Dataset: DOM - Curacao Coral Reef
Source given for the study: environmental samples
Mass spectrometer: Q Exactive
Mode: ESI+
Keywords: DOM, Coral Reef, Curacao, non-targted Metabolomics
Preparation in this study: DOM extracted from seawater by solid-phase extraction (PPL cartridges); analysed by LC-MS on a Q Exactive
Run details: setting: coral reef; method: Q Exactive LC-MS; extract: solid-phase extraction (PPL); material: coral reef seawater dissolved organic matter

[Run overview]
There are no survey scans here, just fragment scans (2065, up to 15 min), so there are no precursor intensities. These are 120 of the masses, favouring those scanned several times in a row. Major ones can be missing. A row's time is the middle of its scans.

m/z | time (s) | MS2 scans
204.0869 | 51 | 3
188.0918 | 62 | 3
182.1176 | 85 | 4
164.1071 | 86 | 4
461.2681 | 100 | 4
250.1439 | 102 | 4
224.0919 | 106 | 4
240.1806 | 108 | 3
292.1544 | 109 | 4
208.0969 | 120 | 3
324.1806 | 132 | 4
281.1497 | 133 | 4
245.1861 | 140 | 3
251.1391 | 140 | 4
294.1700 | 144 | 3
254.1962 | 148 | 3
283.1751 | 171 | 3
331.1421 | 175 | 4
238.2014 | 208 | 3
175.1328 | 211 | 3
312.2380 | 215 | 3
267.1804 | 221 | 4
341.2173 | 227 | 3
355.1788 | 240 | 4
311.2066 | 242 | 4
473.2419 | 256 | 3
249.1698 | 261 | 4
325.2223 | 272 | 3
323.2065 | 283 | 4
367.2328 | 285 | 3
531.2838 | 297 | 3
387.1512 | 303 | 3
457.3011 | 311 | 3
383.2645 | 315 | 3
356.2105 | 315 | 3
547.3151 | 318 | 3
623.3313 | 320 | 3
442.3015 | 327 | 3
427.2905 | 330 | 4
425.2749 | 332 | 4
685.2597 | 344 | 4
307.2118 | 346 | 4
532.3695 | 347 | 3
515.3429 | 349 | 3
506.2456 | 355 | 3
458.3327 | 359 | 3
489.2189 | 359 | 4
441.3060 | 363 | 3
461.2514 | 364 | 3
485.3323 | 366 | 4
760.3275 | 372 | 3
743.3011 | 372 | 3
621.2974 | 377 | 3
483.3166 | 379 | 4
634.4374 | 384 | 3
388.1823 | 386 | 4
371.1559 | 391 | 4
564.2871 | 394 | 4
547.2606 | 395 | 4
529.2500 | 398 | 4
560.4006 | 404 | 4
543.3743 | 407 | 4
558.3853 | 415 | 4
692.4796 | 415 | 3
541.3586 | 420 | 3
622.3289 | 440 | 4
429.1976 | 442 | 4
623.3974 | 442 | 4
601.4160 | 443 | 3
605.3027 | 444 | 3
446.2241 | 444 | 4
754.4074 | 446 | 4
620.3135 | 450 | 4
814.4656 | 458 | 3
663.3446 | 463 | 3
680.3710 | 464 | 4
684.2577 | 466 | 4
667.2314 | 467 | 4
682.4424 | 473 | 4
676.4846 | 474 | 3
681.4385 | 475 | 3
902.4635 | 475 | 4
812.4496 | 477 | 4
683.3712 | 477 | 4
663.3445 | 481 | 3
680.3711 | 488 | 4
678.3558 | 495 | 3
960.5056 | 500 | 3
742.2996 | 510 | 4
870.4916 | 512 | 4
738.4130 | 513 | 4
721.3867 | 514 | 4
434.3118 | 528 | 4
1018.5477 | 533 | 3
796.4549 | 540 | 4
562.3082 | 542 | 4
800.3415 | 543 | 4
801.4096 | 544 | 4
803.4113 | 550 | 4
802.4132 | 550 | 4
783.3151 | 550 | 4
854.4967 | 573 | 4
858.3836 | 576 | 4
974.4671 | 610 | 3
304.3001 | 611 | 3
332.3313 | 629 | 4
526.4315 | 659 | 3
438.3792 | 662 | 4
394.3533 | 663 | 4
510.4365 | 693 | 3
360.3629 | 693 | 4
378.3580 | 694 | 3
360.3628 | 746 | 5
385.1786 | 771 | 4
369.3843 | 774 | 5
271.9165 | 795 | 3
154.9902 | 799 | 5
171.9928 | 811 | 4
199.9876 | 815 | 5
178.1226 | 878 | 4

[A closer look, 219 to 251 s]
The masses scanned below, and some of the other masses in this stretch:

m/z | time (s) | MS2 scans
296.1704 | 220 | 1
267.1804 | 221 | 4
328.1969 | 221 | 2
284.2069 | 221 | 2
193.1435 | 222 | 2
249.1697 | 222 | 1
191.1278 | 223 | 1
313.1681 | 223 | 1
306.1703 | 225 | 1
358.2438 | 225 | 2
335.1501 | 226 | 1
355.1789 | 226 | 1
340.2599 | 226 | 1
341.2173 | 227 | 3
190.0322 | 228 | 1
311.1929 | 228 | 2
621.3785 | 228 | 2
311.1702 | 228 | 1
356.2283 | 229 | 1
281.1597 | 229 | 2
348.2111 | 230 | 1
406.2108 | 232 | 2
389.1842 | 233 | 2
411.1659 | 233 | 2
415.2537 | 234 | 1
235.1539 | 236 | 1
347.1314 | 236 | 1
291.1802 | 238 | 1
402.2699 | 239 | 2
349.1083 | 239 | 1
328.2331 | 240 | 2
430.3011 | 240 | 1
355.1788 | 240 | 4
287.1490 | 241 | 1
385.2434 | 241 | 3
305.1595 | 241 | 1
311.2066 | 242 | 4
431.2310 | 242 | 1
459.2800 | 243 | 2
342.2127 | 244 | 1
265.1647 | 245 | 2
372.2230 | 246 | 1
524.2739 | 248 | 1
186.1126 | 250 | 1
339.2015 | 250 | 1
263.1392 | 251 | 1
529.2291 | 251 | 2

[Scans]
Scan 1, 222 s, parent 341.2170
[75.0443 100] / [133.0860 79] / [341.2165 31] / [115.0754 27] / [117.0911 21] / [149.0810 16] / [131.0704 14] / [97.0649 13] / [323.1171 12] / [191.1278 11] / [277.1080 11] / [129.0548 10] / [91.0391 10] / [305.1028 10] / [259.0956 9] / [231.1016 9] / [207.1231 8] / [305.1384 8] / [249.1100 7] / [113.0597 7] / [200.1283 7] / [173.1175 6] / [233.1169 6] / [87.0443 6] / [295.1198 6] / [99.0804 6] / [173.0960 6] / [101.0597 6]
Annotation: Ion C15H33O8+, likely [M+H]+ of C15H32O8; structure open. Estimated probability 0.88.
Assigned peaks:
- 75.0443 C3H7O2+
- 87.0443 C4H7O2+
- 91.0391 C3H7O3+
- 97.0649 C6H9O+
- 99.0804 C6H11O+
- 101.0597 C5H9O2+
- 113.0597 C6H9O2+
- 115.0754 C6H11O2+
- 117.0911 C6H13O2+
- 129.0548 C6H9O3+
- 131.0704 C6H11O3+
- 133.0860 C6H13O3+
- 149.0810 C6H13O4+
- 173.0960 C12H13O+
- 173.1175 C9H17O3+
- 191.1278 C9H19O4+
- 207.1231 C9H19O5+
- 341.2165 precursor

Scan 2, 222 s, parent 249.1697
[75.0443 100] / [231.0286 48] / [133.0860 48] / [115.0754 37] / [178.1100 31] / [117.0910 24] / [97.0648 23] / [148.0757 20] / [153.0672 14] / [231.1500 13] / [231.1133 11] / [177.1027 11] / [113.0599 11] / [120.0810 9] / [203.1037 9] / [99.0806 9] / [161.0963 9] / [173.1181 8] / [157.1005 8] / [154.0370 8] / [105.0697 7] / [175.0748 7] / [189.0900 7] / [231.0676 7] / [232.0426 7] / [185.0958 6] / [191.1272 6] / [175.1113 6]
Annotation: By mass alone: 133.0860 C6H13O3+, 120.0810 C8H10N+, 117.0910 C6H13O2+, 115.0754 C6H11O2+, 99.0806 C6H11O+, 75.0443 C3H7O2+. No formula scored well. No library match.

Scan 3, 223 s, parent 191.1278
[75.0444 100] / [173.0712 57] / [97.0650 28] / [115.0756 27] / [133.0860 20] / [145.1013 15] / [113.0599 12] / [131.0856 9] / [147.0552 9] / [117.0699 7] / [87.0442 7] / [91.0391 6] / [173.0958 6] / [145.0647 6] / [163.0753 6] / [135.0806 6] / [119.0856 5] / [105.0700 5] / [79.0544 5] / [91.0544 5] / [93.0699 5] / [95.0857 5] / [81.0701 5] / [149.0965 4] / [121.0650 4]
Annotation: By mass alone: 133.0860 C6H13O3+, 115.0756 C6H11O2+, 91.0391 C3H7O3+, 87.0442 C4H7O2+, 75.0444 C3H7O2+. No formula scored well. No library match.

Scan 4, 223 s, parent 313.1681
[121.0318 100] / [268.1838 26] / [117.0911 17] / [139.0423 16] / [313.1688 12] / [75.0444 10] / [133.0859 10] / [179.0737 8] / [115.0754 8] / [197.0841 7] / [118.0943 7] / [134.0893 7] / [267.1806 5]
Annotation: By mass alone: 133.0859 C6H13O3+, 117.0911 C6H13O2+, 115.0754 C6H11O2+, 75.0444 C3H7O2+. No formula scored well. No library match.

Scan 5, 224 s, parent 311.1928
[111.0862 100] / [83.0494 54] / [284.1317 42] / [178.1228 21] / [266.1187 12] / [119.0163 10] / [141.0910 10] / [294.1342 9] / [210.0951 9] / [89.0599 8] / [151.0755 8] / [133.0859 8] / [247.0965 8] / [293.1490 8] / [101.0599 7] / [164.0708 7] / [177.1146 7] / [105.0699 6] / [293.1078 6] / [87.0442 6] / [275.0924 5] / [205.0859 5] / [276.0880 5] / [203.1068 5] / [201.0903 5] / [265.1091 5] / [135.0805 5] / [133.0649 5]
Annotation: By mass alone: 141.0910 C8H13O2+, 133.0859 C6H13O3+, 105.0699 C8H9+, 101.0599 C5H9O2+, 89.0599 C4H9O2+, 87.0442 C4H7O2+, 83.0494 C5H7O+. No formula scored well. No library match.

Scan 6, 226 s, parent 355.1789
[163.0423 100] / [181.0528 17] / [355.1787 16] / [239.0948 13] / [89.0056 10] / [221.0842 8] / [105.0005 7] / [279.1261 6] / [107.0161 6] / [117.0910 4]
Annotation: Formula candidates: C15H31O7S+, score 0.61; C17H28N2O4P+, score 0.25. Top candidate: [M+H]+ of C15H30O7S. If C15H31O7S+: assigned ions: 279.1261 C12H23O5S+, 239.0948 C9H19O5S+, 221.0842 C9H17O4S+, 181.0528 C6H13O4S+, 163.0423 C6H11O3S+, 117.0910 C6H13O2+, 107.0161 C3H7O2S+, 105.0005 C3H5O2S+, 89.0056 C3H5OS+. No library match.

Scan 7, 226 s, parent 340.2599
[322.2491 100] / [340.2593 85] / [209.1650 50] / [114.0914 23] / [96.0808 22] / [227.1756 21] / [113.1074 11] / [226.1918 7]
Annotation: [M+H]+ of C18H33N3O3; best candidate, uncertain: O=C1CCCCCNC(=O)CCCCCNC(=O)CCCCCN1. Estimated probability 0.69. Likely class: Lactams.
Candidates, with the chance of each:
- O=C1CCCCCNC(=O)CCCCCNC(=O)CCCCCN1 as [M+H]+, p=0.69
- 6-[6-(6-aminohexanoylamino)hexanoylamino]hexanoic acid, NCCCCCC(=O)NCCCCCC(=O)NCCCCCC(=O)O as [M+H-H2O]+, p=0.03
- not listed, p=0.28
Assigned peaks:
- 96.0808 C6H10N+
- 113.1074 C6H13N2+
- 114.0914 C6H12NO+
- 209.1650 C12H21N2O+
- 226.1918 C12H24N3O+
- 227.1756 C12H23N2O2+
- 322.2491 C18H32N3O2+
- 340.2593 precursor

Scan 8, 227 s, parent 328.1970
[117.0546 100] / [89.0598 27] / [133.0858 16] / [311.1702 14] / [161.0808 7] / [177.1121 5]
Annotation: [M+NH4]+ of C13H26O8, probably COC(=O)COCCOCCOCCOCCOCCO. Estimated probability 0.73. Likely class: Carboxylic acids and derivatives.
Candidates for C13H26O8 [M+NH4]+, with the chance of each:
- COC(=O)COCCOCCOCCOCCOCCO, p=0.73
- not listed, p=0.27
Assigned peaks:
- 89.0598 C4H9O2+
- 117.0546 C5H9O3+
- 133.0858 C6H13O3+
- 161.0808 C7H13O4+
- 177.1121 C8H17O4+
- 311.1702 C13H27O8+

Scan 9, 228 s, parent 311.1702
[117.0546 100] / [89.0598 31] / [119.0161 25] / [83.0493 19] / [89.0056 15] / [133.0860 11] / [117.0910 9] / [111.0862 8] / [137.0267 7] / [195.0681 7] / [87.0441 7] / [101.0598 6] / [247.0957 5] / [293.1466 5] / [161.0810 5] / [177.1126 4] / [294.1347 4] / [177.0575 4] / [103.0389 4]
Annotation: Tentatively COC(=O)COCCOCCOCCOCCOCCO or a related isomer (C13H26O8, [M+H]+). Estimated probability 0.51.
Candidates for C13H26O8 [M+H]+, with the chance of each:
- COC(=O)COCCOCCOCCOCCOCCO, p=0.20
- not listed, p=0.80
Assigned peaks:
- 83.0493 C5H7O+
- 87.0441 C4H7O2+
- 89.0598 C4H9O2+
- 101.0598 C5H9O2+
- 103.0389 C4H7O3+
- 117.0546 C5H9O3+
- 117.0910 C6H13O2+
- 133.0860 C6H13O3+
- 161.0810 C7H13O4+
- 177.1126 C8H17O4+

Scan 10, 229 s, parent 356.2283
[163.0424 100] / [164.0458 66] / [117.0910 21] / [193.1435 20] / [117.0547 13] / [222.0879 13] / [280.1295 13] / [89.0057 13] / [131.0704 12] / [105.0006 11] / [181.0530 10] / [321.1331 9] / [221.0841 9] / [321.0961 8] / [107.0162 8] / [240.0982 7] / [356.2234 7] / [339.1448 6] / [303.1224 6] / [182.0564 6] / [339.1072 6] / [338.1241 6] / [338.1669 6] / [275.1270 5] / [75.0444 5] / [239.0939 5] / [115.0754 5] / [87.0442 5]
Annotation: Composition C15H34NO8+; not identified further. This scan alone may not settle the call.

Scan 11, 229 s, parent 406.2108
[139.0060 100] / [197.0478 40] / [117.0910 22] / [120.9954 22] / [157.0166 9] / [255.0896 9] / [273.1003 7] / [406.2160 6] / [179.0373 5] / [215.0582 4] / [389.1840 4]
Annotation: Ion C15H36NO9S+, likely [M+NH4]+ of C15H32O9S; structure open. Estimated probability 0.96.
Candidates for C15H32O9S [M+NH4]+, with the chance of each:
- CC(CO)OCC(C)OCC(C)OCC(C)OCC(O)CS(=O)(=O)O (in silico), p=0.06
- CC(O)COC(C)COC(C)COC(C)COCC(O)CS(=O)(=O)O (in silico), p=0.04
- not listed, p=0.90
Assigned peaks:
- 117.0910 C6H13O2+
- 120.9954 C3H5O3S+
- 139.0060 C3H7O4S+
- 157.0166 C3H9O5S+
- 179.0373 C6H11O4S+
- 197.0478 C6H13O5S+
- 215.0582 C6H15O6S+
- 273.1003 C9H21O7S+
- 389.1840 C15H33O9S+

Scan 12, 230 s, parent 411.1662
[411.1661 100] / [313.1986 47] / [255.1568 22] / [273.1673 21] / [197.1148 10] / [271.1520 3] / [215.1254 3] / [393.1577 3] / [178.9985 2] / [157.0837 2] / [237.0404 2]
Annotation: Appears at about the same time as scan 11, and the two masses fit one molecule, C15H32O9S, as [M+NH4]+ there and [M+Na]+ here. So this ion is probably C15H32NaO9S+.
Assigned peaks:
- 157.0837 C6H14NaO3+
- 178.9985 C3H8NaO5S+
- 197.1148 C9H18NaO3+
- 215.1254 C9H20NaO4+
- 237.0404 C6H14NaO6S+
- 255.1568 C12H24NaO4+
- 271.1520 C12H24NaO5+
- 273.1673 C12H26NaO5+
- 313.1986 C15H30NaO5+
- 411.1661 precursor

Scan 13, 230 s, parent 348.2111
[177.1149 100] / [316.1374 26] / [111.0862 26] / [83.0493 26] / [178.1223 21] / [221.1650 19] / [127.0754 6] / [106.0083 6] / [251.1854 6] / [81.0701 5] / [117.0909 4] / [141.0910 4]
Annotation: By mass alone: 127.0754 C7H11O2+, 83.0493 C5H7O+. No formula scored well. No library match.

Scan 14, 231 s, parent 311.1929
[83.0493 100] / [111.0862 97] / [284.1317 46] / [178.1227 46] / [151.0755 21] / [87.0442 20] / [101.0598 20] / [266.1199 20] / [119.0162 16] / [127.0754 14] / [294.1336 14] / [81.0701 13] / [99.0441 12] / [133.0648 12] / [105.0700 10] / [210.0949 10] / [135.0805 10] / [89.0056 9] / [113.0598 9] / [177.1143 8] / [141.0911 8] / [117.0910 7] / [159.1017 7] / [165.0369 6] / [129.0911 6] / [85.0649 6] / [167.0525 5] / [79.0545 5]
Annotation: By mass alone: 159.1017 C8H15O3+, 141.0911 C8H13O2+, 129.0911 C7H13O2+, 127.0754 C7H11O2+, 117.0910 C6H13O2+, 113.0598 C6H9O2+, 105.0700 C8H9+, 101.0598 C5H9O2+, 99.0441 C5H7O2+, 87.0442 C4H7O2+, 85.0649 C5H9O+, 83.0493 C5H7O+, 81.0701 C6H9+, 79.0545 C6H7+. No formula scored well. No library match.

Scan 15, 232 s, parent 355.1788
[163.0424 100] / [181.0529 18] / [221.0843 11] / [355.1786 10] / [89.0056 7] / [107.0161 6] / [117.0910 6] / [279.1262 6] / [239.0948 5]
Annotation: Formula candidates: C15H31O7S+, score 0.61; C17H28N2O4P+, score 0.27. Top candidate: [M+H]+ of C15H30O7S. If C15H31O7S+: fragments: 279.1262 C12H23O5S+, 239.0948 C9H19O5S+, 221.0843 C9H17O4S+, 181.0529 C6H13O4S+, 163.0424 C6H11O3S+, 117.0910 C6H13O2+, 107.0161 C3H7O2S+, 89.0056 C3H5OS+. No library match.

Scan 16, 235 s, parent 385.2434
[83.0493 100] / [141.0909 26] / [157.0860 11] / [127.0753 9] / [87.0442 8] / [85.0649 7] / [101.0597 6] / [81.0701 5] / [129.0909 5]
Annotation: Ion C17H37O9+, likely [M+H]+ of C17H36O9; structure open. Estimated probability 0.83.
Assigned peaks:
- 81.0701 C6H9+
- 83.0493 C5H7O+
- 85.0649 C5H9O+
- 87.0442 C4H7O2+
- 101.0597 C5H9O2+
- 127.0753 C7H11O2+
- 129.0909 C7H13O2+
- 141.0909 C8H13O2+
- 157.0860 C8H13O3+

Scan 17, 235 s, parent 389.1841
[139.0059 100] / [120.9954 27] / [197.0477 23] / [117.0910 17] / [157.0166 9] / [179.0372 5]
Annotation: Elutes with scan 11, and together they fit one molecule, C15H32O9S, as [M+NH4]+ there and [M+H]+ here. That would make the ion C15H33O9S+.
Assigned peaks:
- 117.0910 C6H13O2+
- 120.9954 C3H5O3S+
- 139.0059 C3H7O4S+
- 157.0166 C3H9O5S+
- 179.0372 C6H11O4S+
- 197.0477 C6H13O5S+

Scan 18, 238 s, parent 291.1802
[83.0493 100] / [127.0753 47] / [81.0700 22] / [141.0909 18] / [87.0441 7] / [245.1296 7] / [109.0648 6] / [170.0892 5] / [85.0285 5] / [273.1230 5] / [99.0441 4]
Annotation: Ion C14H27O6+, likely [M+H]+ of C14H26O6; structure open. Estimated probability 0.90.
Assigned peaks:
- 81.0700 C6H9+
- 83.0493 C5H7O+
- 85.0285 C4H5O2+
- 87.0441 C4H7O2+
- 99.0441 C5H7O2+
- 109.0648 C7H9O+
- 127.0753 C7H11O2+
- 141.0909 C8H13O2+

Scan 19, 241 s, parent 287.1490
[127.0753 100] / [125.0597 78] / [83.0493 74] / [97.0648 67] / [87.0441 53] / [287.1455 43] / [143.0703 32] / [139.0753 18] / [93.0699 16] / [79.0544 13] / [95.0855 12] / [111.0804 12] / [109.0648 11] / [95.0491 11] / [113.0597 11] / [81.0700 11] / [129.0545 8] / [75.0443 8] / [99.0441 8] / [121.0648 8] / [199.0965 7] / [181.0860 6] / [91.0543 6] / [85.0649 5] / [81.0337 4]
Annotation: Composition C14H23O6+; not identified further. Estimated probability 1.00.
Assigned peaks:
- 75.0443 C3H7O2+
- 79.0544 C6H7+
- 81.0337 C5H5O+
- 81.0700 C6H9+
- 83.0493 C5H7O+
- 85.0649 C5H9O+
- 87.0441 C4H7O2+
- 91.0543 C7H7+
- 93.0699 C7H9+
- 95.0491 C6H7O+
- 95.0855 C7H11+
- 97.0648 C6H9O+
- 99.0441 C5H7O2+
- 109.0648 C7H9O+
- 111.0804 C7H11O+
- 113.0597 C6H9O2+
- 121.0648 C8H9O+
- 125.0597 C7H9O2+
- 127.0753 C7H11O2+
- 129.0545 C6H9O3+
- 139.0753 C8H11O2+
- 143.0703 C7H11O3+
- 181.0860 C10H13O3+
- 199.0965 C10H15O4+
- 287.1455 precursor

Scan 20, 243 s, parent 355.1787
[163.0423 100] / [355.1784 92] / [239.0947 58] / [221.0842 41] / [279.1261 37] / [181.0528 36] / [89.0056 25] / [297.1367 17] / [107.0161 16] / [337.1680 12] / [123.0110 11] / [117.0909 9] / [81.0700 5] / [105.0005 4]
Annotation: Neutral losses: H2O to 337.1680. Formula candidates: C15H31O7S+, score 0.52; C17H28N2O4P+, score 0.48. Top candidate: [M+H]+ of C15H30O7S. If C15H31O7S+: peaks explained: 337.1680 C15H29O6S+, 297.1367 C12H25O6S+, 279.1261 C12H23O5S+, 239.0947 C9H19O5S+, 221.0842 C9H17O4S+, 181.0528 C6H13O4S+, 163.0423 C6H11O3S+, 123.0110 C3H7O3S+, 117.0909 C6H13O2+, 107.0161 C3H7O2S+, 105.0005 C3H5O2S+, 89.0056 C3H5OS+, 81.0700 C6H9+. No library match.

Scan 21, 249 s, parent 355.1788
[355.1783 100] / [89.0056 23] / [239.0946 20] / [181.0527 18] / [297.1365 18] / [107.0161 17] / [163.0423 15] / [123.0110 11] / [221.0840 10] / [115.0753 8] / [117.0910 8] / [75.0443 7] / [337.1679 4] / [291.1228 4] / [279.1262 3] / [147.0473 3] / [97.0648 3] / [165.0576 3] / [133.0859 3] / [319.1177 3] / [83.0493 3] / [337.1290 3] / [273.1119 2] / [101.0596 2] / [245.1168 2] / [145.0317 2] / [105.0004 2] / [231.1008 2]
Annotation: Neutral losses: H2O to 337.1679. Formula candidates: C15H31O7S+, score 0.56. Top candidate: [M+H]+ of C15H30O7S. If C15H31O7S+: assigned ions: 337.1679 C15H29O6S+, 297.1365 C12H25O6S+, 279.1262 C12H23O5S+, 239.0946 C9H19O5S+, 221.0840 C9H17O4S+, 181.0527 C6H13O4S+, 165.0576 C6H13O3S+, 163.0423 C6H11O3S+, 147.0473 C6H11O2S+, 145.0317 C6H9O2S+, 133.0859 C6H13O3+, 123.0110 C3H7O3S+, 117.0910 C6H13O2+, 115.0753 C6H11O2+, 107.0161 C3H7O2S+, 105.0004 C3H5O2S+, 101.0596 C5H9O2+, 97.0648 C6H9O+, 89.0056 C3H5OS+, 83.0493 C5H7O+, 75.0443 C3H7O2+. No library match.

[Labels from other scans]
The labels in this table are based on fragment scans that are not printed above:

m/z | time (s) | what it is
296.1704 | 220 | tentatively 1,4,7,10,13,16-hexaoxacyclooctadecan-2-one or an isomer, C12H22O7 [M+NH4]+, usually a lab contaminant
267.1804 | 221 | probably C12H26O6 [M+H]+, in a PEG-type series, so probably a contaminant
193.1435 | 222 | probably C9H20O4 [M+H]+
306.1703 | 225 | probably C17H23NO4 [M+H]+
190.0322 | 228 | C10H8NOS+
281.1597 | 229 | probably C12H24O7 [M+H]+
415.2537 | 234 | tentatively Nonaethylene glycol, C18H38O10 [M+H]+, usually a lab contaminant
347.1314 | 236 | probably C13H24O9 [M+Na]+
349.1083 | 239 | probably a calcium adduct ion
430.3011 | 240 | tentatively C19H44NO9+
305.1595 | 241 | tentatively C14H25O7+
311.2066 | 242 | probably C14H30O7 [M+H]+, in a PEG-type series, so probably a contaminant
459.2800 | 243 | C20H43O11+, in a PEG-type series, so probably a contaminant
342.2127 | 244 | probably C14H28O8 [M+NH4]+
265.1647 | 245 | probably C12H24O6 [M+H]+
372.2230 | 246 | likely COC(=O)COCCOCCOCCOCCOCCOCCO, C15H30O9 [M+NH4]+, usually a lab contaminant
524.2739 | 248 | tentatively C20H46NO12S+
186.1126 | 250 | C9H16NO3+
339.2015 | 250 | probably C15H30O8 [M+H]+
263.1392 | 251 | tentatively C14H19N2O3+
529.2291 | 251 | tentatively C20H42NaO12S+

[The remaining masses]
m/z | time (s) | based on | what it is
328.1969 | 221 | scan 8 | likely COC(=O)COCCOCCOCCOCCOCCO, C13H26O8 [M+NH4]+, usually a lab contaminant
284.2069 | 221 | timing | probably [M+NH4]+ of the molecule that gives 267.1804 (C12H26O6), in a PEG-type series, so probably a contaminant
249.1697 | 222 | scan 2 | unknown
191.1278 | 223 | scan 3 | unknown
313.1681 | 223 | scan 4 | unknown
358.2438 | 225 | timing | probably [M+NH4]+ of the molecule that gives 341.2173 (C15H32O8), in a PEG-type series, so probably a contaminant
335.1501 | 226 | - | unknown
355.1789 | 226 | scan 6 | unknown
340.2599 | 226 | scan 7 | tentatively O=C1CCCCCNC(=O)CCCCCNC(=O)CCCCCN1, C18H33N3O3 [M+H]+, usually a lab contaminant
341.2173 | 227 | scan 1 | probably C15H32O8 [M+H]+, in a PEG-type series, so probably a contaminant
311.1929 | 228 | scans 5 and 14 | unknown
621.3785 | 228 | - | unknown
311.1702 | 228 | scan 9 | tentatively COC(=O)COCCOCCOCCOCCOCCO or an isomer, C13H26O8 [M+H]+, usually a lab contaminant
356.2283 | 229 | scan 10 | probably C15H34NO8+
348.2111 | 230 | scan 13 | unknown
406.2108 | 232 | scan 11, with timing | probably [M+NH4]+ of the molecule that gives 389.1842 (C15H32O9S)
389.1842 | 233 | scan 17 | probably C15H32O9S [M+H]+
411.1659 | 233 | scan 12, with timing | probably [M+Na]+ of the molecule that gives 389.1842 (C15H32O9S)
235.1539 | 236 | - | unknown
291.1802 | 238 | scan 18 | probably C14H26O6 [M+H]+
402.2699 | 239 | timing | probably [M+NH4]+ of the molecule that gives 385.2434 (C17H36O9), in a PEG-type series, so probably a contaminant
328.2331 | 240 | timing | probably [M+NH4]+ of the molecule that gives 311.2066 (C14H30O7), in a PEG-type series, so probably a contaminant
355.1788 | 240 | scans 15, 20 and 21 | unknown
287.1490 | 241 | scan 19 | C14H23O6+
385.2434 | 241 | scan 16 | probably C17H36O9 [M+H]+, in a PEG-type series, so probably a contaminant
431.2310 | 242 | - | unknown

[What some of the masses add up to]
- At 221 s, 2 masses probably come from one molecule, C12H26O6, in a PEG-type series, so probably a contaminant: 267.1804 [M+H]+ and 284.2069 [M+NH4]+.
- At 227 s, 2 masses probably come from one molecule, C15H32O8, in a PEG-type series, so probably a contaminant: 341.2173 [M+H]+ and 358.2438 [M+NH4]+.
- At 233 s, 3 masses probably come from one molecule, C15H32O9S: 389.1842 [M+H]+, 411.1659 [M+Na]+ and 406.2108 [M+NH4]+.
- At 241 s, 2 masses probably come from one molecule, C17H36O9, in a PEG-type series, so probably a contaminant: 385.2434 [M+H]+ and 402.2699 [M+NH4]+.
- At 242 s, 2 masses probably come from one molecule, C14H30O7, in a PEG-type series, so probably a contaminant: 311.2066 [M+H]+ and 328.2331 [M+NH4]+.